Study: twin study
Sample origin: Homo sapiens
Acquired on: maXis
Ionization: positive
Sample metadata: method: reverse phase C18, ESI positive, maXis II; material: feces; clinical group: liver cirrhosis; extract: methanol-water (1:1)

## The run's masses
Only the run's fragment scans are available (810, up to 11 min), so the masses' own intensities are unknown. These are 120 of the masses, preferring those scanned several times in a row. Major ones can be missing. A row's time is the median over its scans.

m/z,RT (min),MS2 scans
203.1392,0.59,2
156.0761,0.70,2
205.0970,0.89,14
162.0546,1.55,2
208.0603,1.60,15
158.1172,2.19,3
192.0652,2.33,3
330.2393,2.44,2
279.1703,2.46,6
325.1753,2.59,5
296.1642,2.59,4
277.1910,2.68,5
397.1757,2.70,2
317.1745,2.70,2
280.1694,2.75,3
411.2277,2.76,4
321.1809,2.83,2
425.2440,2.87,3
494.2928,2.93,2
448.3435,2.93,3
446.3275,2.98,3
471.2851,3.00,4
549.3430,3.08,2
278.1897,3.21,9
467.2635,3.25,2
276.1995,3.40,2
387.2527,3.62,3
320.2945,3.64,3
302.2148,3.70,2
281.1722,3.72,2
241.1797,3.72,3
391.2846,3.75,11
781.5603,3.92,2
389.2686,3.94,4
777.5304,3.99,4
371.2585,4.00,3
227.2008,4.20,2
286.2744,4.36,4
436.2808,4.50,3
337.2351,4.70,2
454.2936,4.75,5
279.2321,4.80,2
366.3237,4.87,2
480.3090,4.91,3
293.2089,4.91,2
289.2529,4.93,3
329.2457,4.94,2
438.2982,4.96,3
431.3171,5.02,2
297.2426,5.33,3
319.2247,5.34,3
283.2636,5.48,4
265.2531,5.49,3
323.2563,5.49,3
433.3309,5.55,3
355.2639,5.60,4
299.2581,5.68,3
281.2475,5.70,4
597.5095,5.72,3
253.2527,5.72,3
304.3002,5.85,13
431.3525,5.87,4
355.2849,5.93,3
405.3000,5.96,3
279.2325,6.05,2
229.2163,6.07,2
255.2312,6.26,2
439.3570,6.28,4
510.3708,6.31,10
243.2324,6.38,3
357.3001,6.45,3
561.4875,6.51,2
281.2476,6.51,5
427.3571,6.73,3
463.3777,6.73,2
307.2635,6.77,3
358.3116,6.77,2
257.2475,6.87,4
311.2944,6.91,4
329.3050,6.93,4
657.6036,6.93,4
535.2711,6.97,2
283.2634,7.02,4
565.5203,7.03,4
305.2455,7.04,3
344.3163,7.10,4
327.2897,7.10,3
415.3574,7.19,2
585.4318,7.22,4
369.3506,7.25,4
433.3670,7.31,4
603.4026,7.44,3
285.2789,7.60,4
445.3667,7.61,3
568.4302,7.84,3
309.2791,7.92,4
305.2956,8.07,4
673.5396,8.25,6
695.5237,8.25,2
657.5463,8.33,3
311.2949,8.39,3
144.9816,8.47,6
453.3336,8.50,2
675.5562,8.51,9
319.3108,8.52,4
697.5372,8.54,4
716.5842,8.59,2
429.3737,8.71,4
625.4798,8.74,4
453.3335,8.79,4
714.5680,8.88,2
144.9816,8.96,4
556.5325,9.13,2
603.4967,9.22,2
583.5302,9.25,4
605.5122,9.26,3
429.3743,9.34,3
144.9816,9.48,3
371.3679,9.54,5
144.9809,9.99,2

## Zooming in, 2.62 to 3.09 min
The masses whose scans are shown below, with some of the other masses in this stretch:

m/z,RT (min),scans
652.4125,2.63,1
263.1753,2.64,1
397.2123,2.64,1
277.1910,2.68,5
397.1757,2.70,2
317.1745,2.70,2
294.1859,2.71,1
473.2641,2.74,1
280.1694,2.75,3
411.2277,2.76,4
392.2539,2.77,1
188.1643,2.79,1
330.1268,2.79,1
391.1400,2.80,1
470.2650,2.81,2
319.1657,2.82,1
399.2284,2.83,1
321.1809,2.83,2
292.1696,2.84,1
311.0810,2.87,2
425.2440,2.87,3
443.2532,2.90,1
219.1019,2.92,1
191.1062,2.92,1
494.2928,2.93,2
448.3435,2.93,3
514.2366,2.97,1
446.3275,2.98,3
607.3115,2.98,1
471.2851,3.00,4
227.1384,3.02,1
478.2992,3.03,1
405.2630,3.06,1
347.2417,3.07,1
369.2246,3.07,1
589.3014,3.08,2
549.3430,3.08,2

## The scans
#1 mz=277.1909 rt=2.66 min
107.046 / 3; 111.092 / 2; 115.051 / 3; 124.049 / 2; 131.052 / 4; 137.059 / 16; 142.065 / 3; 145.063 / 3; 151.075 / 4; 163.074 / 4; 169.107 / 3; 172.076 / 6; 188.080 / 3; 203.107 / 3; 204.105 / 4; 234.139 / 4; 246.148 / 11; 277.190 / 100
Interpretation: Best ion formula, uncertain: C16H25N2O2+.
Annotated peaks:
  111.092 C6H11N2+
  137.059 C8H9O2+
  142.065 C10H8N+
  151.075 C9H11O2+
  163.074 C10H11O2+
  246.148 C15H20NO2+ loss of CH5N
  277.190 precursor

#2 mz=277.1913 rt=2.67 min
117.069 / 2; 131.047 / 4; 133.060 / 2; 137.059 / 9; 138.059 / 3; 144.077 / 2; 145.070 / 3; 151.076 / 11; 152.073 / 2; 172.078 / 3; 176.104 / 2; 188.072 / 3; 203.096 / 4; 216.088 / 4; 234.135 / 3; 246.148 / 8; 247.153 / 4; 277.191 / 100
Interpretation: Best ion formula, uncertain: C16H25N2O2+.

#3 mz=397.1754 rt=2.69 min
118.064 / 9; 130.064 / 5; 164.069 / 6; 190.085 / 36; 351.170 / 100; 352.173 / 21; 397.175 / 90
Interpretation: [M+H]+ of C22H24N2O5. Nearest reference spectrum Benazeprilat, O=C(O)CN1C(=O)C(NC(CCc2ccccc2)C(=O)O)CCc2ccccc21; the fit is partial, so an isomer is as likely.
Annotated peaks:
  118.064 C8H8N+
  130.064 C9H8N+
  164.069 C9H10NO2+
  190.085 C11H12NO2+
  351.170 C21H23N2O3+ loss of CH2O2
  397.175 precursor

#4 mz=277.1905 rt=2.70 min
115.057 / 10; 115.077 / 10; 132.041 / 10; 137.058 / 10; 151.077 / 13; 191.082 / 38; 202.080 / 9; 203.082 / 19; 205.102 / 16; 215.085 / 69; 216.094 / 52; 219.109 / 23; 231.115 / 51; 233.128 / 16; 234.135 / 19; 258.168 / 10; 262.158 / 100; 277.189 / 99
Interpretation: No confident formula. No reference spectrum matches.

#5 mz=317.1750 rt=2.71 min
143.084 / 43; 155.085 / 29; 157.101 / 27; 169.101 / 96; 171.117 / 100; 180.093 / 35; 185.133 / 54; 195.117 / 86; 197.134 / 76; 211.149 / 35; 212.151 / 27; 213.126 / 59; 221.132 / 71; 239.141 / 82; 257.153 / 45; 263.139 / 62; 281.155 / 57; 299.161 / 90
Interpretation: Composition C19H25O4+; not identified further.
Possible structures (probability):
  CC1C=Cc2cc(CO)ccc2C1CCC(O)CC(O)CC(=O)O as [M+H-H2O]+ 0.06
  Cc1ccc2c(c1C=CC1CC(O)CC(=O)O1)C(O)CC(C)C2 as [M+H]+ (in silico) 0.03
  Cc1ccc2c(c1)C=CC(CO)C2CCC1CC(O)CC(=O)O1 as [M+H]+ 0.03
  none of these 0.88
Annotated peaks:
  143.084 C11H11+
  155.085 C12H11+
  157.101 C12H13+
  169.101 C13H13+
  171.117 C13H15+
  180.093 C14H12+•
  185.133 C14H17+
  195.117 C15H15+
  213.126 C15H17O+
  221.132 C17H17+
  239.141 C17H19O+ loss of C2H6O3
  257.153 C17H21O2+ loss of C2H4O2
  299.161 C19H23O3+ loss of H2O

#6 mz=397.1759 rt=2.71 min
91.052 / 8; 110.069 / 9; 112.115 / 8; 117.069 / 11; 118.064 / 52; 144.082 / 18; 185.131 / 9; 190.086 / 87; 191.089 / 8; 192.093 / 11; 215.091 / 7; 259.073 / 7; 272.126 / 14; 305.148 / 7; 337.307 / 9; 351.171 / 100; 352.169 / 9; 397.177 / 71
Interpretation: Neutral losses: CH2O2 to 351.171. By mass alone: 118.064 C8H8N+, 117.069 C9H9+. No confident formula. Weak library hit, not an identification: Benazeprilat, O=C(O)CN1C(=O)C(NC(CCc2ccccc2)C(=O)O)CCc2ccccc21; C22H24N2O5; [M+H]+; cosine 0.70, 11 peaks.

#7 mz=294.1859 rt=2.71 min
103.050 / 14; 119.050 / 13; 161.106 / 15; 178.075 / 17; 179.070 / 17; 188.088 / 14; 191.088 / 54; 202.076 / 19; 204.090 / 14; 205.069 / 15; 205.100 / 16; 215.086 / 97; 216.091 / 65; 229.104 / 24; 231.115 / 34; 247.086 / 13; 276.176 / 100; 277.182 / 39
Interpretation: C20H24NO+; most likely C20H23NO as [M+H]+. No structure assigned. Some main peaks are unassigned, so the spectrum may be mixed.

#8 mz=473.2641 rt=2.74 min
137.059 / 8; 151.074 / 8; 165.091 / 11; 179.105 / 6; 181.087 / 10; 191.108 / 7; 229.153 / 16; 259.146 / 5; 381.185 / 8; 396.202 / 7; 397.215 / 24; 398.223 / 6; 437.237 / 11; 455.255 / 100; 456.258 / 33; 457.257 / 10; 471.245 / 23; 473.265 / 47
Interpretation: Candidate ion formulas, none certain: C26H37N2O6+ 0.71. The first would be C26H36N2O6 as [M+H]+. Under C26H37N2O6+: assigned ions: 455.255 C26H35N2O5+, 259.146 C20H19+, 229.153 C11H21N2O3+, 179.105 C11H15O2+, 165.091 C10H13O2+, 151.074 C9H11O2+, 137.059 C8H9O2+. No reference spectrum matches.

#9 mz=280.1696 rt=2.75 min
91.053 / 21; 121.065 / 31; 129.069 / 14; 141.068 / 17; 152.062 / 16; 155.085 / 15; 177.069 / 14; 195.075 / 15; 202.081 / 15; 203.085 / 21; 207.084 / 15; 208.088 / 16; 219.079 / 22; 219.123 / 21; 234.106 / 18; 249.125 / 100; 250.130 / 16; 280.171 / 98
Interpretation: By mass alone: 155.085 C12H11+, 129.069 C10H9+, 121.065 C8H9O+. No confident formula. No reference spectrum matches.

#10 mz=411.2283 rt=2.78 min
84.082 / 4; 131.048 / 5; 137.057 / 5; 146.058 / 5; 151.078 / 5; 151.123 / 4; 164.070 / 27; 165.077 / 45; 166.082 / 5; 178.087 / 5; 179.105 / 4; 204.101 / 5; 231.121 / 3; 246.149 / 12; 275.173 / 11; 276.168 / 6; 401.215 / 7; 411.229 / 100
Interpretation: By mass alone: 151.123 C9H15N2+. No confident formula. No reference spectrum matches.

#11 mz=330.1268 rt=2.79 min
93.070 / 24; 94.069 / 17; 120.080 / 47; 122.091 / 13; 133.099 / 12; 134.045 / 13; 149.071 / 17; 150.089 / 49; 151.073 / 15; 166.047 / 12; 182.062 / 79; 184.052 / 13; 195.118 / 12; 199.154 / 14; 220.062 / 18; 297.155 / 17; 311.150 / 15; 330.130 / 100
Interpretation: By mass alone: 120.080 C8H10N+, 93.070 C7H9+. No confident formula. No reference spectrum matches.

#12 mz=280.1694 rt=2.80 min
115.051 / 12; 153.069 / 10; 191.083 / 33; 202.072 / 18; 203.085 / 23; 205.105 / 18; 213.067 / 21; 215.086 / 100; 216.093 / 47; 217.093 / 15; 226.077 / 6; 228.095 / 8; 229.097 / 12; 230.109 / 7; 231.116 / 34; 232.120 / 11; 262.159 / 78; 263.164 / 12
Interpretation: Composition C19H22NO+; not identified further. A better scan would help confirm this. Some main peaks are unassigned, so the spectrum may be mixed.

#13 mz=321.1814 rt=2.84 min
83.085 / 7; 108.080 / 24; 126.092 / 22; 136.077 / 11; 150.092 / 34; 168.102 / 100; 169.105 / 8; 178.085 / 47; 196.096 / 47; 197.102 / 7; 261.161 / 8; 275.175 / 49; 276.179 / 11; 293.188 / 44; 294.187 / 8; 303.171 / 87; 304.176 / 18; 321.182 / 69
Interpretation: C17H25N2O4+; most likely C17H24N2O4 as [M+H]+. No structure assigned.
Annotated peaks:
  83.085 C6H11+
  108.080 C7H10N+
  150.092 C9H12NO+
  168.102 C9H14NO2+
  178.085 C10H12NO2+
  196.096 C10H14NO3+
  275.175 C16H23N2O2+ loss of CH2O2
  303.171 C17H23N2O3+ loss of H2O
  321.182 precursor

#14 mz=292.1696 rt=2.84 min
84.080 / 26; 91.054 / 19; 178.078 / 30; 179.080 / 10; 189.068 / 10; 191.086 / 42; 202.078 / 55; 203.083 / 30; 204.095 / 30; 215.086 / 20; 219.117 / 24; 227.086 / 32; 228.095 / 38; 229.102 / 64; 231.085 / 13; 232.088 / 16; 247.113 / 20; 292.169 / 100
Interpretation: By mass alone: 91.054 C7H7+, 84.080 C5H10N+. No confident formula. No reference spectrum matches.

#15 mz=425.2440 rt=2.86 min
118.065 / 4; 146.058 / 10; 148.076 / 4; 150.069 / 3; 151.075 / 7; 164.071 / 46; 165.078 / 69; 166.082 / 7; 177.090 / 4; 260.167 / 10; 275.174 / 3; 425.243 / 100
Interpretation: Best ion formula, uncertain: C25H33N2O4+.
Annotated peaks:
  118.065 C8H8N+
  146.058 C9H8NO+
  151.075 C9H11O2+
  164.071 C9H10NO2+
  165.078 C9H11NO2+•
  177.090 C11H13O2+
  275.174 C16H23N2O2+
  425.243 precursor

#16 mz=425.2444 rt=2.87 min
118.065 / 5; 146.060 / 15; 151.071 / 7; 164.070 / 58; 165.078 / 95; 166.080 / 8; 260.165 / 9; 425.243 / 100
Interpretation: Best ion formula, uncertain: C25H33N2O4+.
Annotated peaks:
  118.065 C8H8N+
  146.060 C9H8NO+
  151.071 C4H11N2O4+
  164.070 C9H10NO2+
  165.078 C9H11NO2+•
  425.243 precursor

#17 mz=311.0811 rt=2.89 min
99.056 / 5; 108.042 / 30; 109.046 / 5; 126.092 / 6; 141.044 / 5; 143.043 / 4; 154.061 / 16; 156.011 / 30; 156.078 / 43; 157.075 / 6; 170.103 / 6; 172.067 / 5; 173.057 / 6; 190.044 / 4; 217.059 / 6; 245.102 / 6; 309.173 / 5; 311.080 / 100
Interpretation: Likely Sulfadimethoxine, COc1cc(NS(=O)(=O)c2ccc(N)cc2)nc(OC)n1 (C12H14N4O4S, [M+H]+).
Possible structures for C12H14N4O4S [M+H]+ (probability):
  Sulfadimethoxine, COc1cc(NS(=O)(=O)c2ccc(N)cc2)nc(OC)n1 0.78
  Sulfadoxine, COc1ncnc(NS(=O)(=O)c2ccc(N)cc2)c1OC 0.08
  sulphamoprine, COc1cc(OC)nc(NS(=O)(=O)c2ccc(N)cc2)n1 0.07
  none of these 0.07
Annotated peaks:
  154.061 C6H8N3O2+ from *Nc1cc(OC)nc(OC)n1
  156.011 C6H6NO2S+ from *S(=O)(=O)c1ccc(N)cc1
  157.075 C10H9N2+
  173.057 C9H7N3O+•
  217.059 C11H9N2O3+ loss of CH6N2OS
  245.102 C12H13N4O2+ loss of H2O2S
  311.080 precursor

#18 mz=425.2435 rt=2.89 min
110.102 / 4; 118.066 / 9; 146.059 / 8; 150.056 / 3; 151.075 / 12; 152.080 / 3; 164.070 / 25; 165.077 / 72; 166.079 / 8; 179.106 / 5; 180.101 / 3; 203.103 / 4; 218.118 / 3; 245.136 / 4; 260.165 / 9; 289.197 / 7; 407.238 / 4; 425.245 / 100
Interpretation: Best ion formula, uncertain: C25H33N2O4+.
Annotated peaks:
  146.059 C9H8NO+
  151.075 C9H11O2+
  164.070 C9H10NO2+
  165.077 C9H11NO2+•
  179.106 C11H15O2+
  180.101 C10H14NO2+
  218.118 C13H16NO2+
  425.245 precursor

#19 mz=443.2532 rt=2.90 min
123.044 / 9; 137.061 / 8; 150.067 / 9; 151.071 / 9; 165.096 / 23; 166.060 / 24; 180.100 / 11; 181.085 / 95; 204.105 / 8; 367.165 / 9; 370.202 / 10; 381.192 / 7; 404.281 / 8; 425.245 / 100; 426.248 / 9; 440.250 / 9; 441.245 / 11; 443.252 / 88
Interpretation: By mass alone: 123.044 C7H7O2+. No confident formula. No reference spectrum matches.

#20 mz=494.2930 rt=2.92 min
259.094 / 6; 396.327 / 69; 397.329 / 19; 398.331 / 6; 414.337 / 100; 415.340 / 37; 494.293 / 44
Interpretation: C27H44NO5S+; most likely C27H43NO5S as [M+H]+. No structure assigned.
Annotated peaks:
  259.094 C15H15O4+
  396.327 C27H42NO+ loss of H2O4S
  414.337 C27H44NO2+ loss of SO3
  494.293 precursor

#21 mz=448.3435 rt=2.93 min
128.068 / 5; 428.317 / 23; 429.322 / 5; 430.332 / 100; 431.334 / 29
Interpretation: Composition C27H46NO4+; not identified further.
Annotated peaks:
  430.332 C27H44NO3+ loss of H2O

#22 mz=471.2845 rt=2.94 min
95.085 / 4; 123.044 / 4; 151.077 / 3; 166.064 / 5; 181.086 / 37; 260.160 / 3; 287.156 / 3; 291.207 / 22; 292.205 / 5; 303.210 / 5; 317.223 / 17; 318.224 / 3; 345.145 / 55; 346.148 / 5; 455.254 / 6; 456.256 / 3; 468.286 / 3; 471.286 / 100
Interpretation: Best ion formula, uncertain: C27H39N2O5+.
Possible structures for C27H38N2O5 [M+H]+ (probability):
  CCCC(C#N)(CCCN(C)CCc1cc(O)c(OC)c(OC)c1)c1ccc(OC)c(OC)c1 (in silico) 0.11
  none of these 0.89
Annotated peaks:
  95.085 C7H11+
  123.044 C7H7O2+
  166.064 C12H8N+
  291.207 C17H27N2O2+
  292.205 C21H26N+
  303.210 C23H27+
  317.223 C19H29N2O2+
  345.145 C18H21N2O5+
  455.254 C26H35N2O5+ loss of CH4
  471.286 precursor

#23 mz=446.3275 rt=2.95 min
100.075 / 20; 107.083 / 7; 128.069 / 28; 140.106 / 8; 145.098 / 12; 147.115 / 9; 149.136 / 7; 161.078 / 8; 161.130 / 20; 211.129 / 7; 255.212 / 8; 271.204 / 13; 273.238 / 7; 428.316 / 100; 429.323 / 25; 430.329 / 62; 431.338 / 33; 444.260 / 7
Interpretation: Composition C27H44NO4+; not identified further.
Annotated peaks:
  100.075 C5H10NO+
  128.069 C6H10NO2+
  140.106 C8H14NO+
  147.115 C11H15+
  271.204 C19H27O+
  428.316 C27H42NO3+ loss of H2O
  429.323 C27H43NO3+•

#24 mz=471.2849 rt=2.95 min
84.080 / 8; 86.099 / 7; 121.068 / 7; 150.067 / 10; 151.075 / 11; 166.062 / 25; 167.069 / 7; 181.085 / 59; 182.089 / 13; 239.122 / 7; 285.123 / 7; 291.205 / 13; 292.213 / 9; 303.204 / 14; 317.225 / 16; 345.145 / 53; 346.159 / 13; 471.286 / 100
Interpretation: Best ion formula, uncertain: C27H39N2O5+.
Possible structures for C27H38N2O5 [M+H]+ (probability):
  CCCC(C#N)(CCCN(C)CCc1cc(O)c(OC)c(OC)c1)c1ccc(OC)c(OC)c1 (in silico) 0.11
  none of these 0.89
Annotated peaks:
  84.080 C5H10N+
  150.067 C9H10O2+•
  151.075 C9H11O2+
  166.062 C9H10O3+•
  167.069 C9H11O3+
  181.085 C10H13O3+
  285.123 C16H17N2O3+
  291.205 C17H27N2O2+
  292.213 C17H28N2O2+•
  303.204 C18H27N2O2+
  317.225 C24H29+
  345.145 C18H21N2O5+
  471.286 precursor

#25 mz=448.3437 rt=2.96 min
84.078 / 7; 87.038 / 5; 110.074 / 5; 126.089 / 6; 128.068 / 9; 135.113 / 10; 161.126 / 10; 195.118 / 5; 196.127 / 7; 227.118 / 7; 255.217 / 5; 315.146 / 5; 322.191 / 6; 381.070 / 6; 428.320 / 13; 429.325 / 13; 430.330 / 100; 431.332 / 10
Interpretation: Composition C27H46NO4+; not identified further. A better scan would help confirm this.
Annotated peaks:
  430.330 C27H44NO3+ loss of H2O

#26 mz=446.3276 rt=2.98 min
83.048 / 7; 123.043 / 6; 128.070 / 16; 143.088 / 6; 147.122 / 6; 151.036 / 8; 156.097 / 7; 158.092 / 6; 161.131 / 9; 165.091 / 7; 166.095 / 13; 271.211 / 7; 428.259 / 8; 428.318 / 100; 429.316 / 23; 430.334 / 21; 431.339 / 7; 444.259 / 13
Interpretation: Composition C27H44NO4+; not identified further. A better scan would help confirm this.

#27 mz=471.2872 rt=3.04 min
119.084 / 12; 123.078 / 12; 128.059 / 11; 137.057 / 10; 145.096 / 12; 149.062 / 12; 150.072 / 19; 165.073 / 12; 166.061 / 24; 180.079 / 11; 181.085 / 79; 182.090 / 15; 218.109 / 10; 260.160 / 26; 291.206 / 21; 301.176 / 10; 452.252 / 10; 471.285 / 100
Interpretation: By mass alone: 145.096 C6H13N2O2+. No confident formula. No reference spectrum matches.

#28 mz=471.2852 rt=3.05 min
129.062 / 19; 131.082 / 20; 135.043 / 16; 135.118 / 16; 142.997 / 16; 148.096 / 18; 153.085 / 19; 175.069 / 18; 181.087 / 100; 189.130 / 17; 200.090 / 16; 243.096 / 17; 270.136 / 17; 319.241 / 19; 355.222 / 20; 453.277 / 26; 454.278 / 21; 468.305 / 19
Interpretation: By mass alone: 148.096 C6H14NO3+, 142.997 C5H3O5+. No confident formula. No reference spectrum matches.

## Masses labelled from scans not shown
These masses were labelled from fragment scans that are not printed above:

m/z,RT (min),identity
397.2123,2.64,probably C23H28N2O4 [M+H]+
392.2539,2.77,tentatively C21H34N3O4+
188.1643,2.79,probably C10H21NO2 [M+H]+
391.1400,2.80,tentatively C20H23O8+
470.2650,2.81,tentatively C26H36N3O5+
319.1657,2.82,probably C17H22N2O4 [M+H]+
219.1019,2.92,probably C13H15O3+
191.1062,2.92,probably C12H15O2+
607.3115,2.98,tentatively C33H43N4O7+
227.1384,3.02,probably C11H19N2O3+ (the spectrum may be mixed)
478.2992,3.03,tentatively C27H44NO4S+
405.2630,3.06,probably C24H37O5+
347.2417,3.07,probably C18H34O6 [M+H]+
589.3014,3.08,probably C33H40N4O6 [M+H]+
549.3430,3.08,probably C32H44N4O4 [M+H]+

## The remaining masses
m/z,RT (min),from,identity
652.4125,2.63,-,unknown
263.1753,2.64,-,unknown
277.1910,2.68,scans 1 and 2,tentatively C16H25N2O2+
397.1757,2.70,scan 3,"tentatively Benazeprilat or an isomer, C22H24N2O5 [M+H]+"
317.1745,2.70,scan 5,C19H25O4+
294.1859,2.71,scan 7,probably C20H23NO [M+H]+ (the spectrum may be mixed)
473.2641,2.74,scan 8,unknown
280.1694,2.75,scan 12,probably C19H22NO+ (the spectrum may be mixed)
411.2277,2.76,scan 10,unknown
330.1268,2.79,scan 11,unknown
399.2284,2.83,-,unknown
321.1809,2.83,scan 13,probably C17H24N2O4 [M+H]+
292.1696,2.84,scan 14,unknown
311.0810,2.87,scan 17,"likely Sulfadimethoxine, C12H14N4O4S [M+H]+, often an added standard"
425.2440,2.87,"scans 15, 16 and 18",tentatively C25H33N2O4+
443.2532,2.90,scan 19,unknown
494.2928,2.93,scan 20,probably C27H43NO5S [M+H]+
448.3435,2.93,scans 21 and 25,C27H46NO4+
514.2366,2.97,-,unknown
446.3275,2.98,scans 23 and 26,C27H44NO4+
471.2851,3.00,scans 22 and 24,tentatively C27H39N2O5+
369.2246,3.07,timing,probably [M+Na]+ of the molecule that gives 347.2417 (C18H34O6)

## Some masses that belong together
- At 3.07 min, 2 masses probably come from one molecule, C18H34O6: 347.2417 [M+H]+ and 369.2246 [M+Na]+.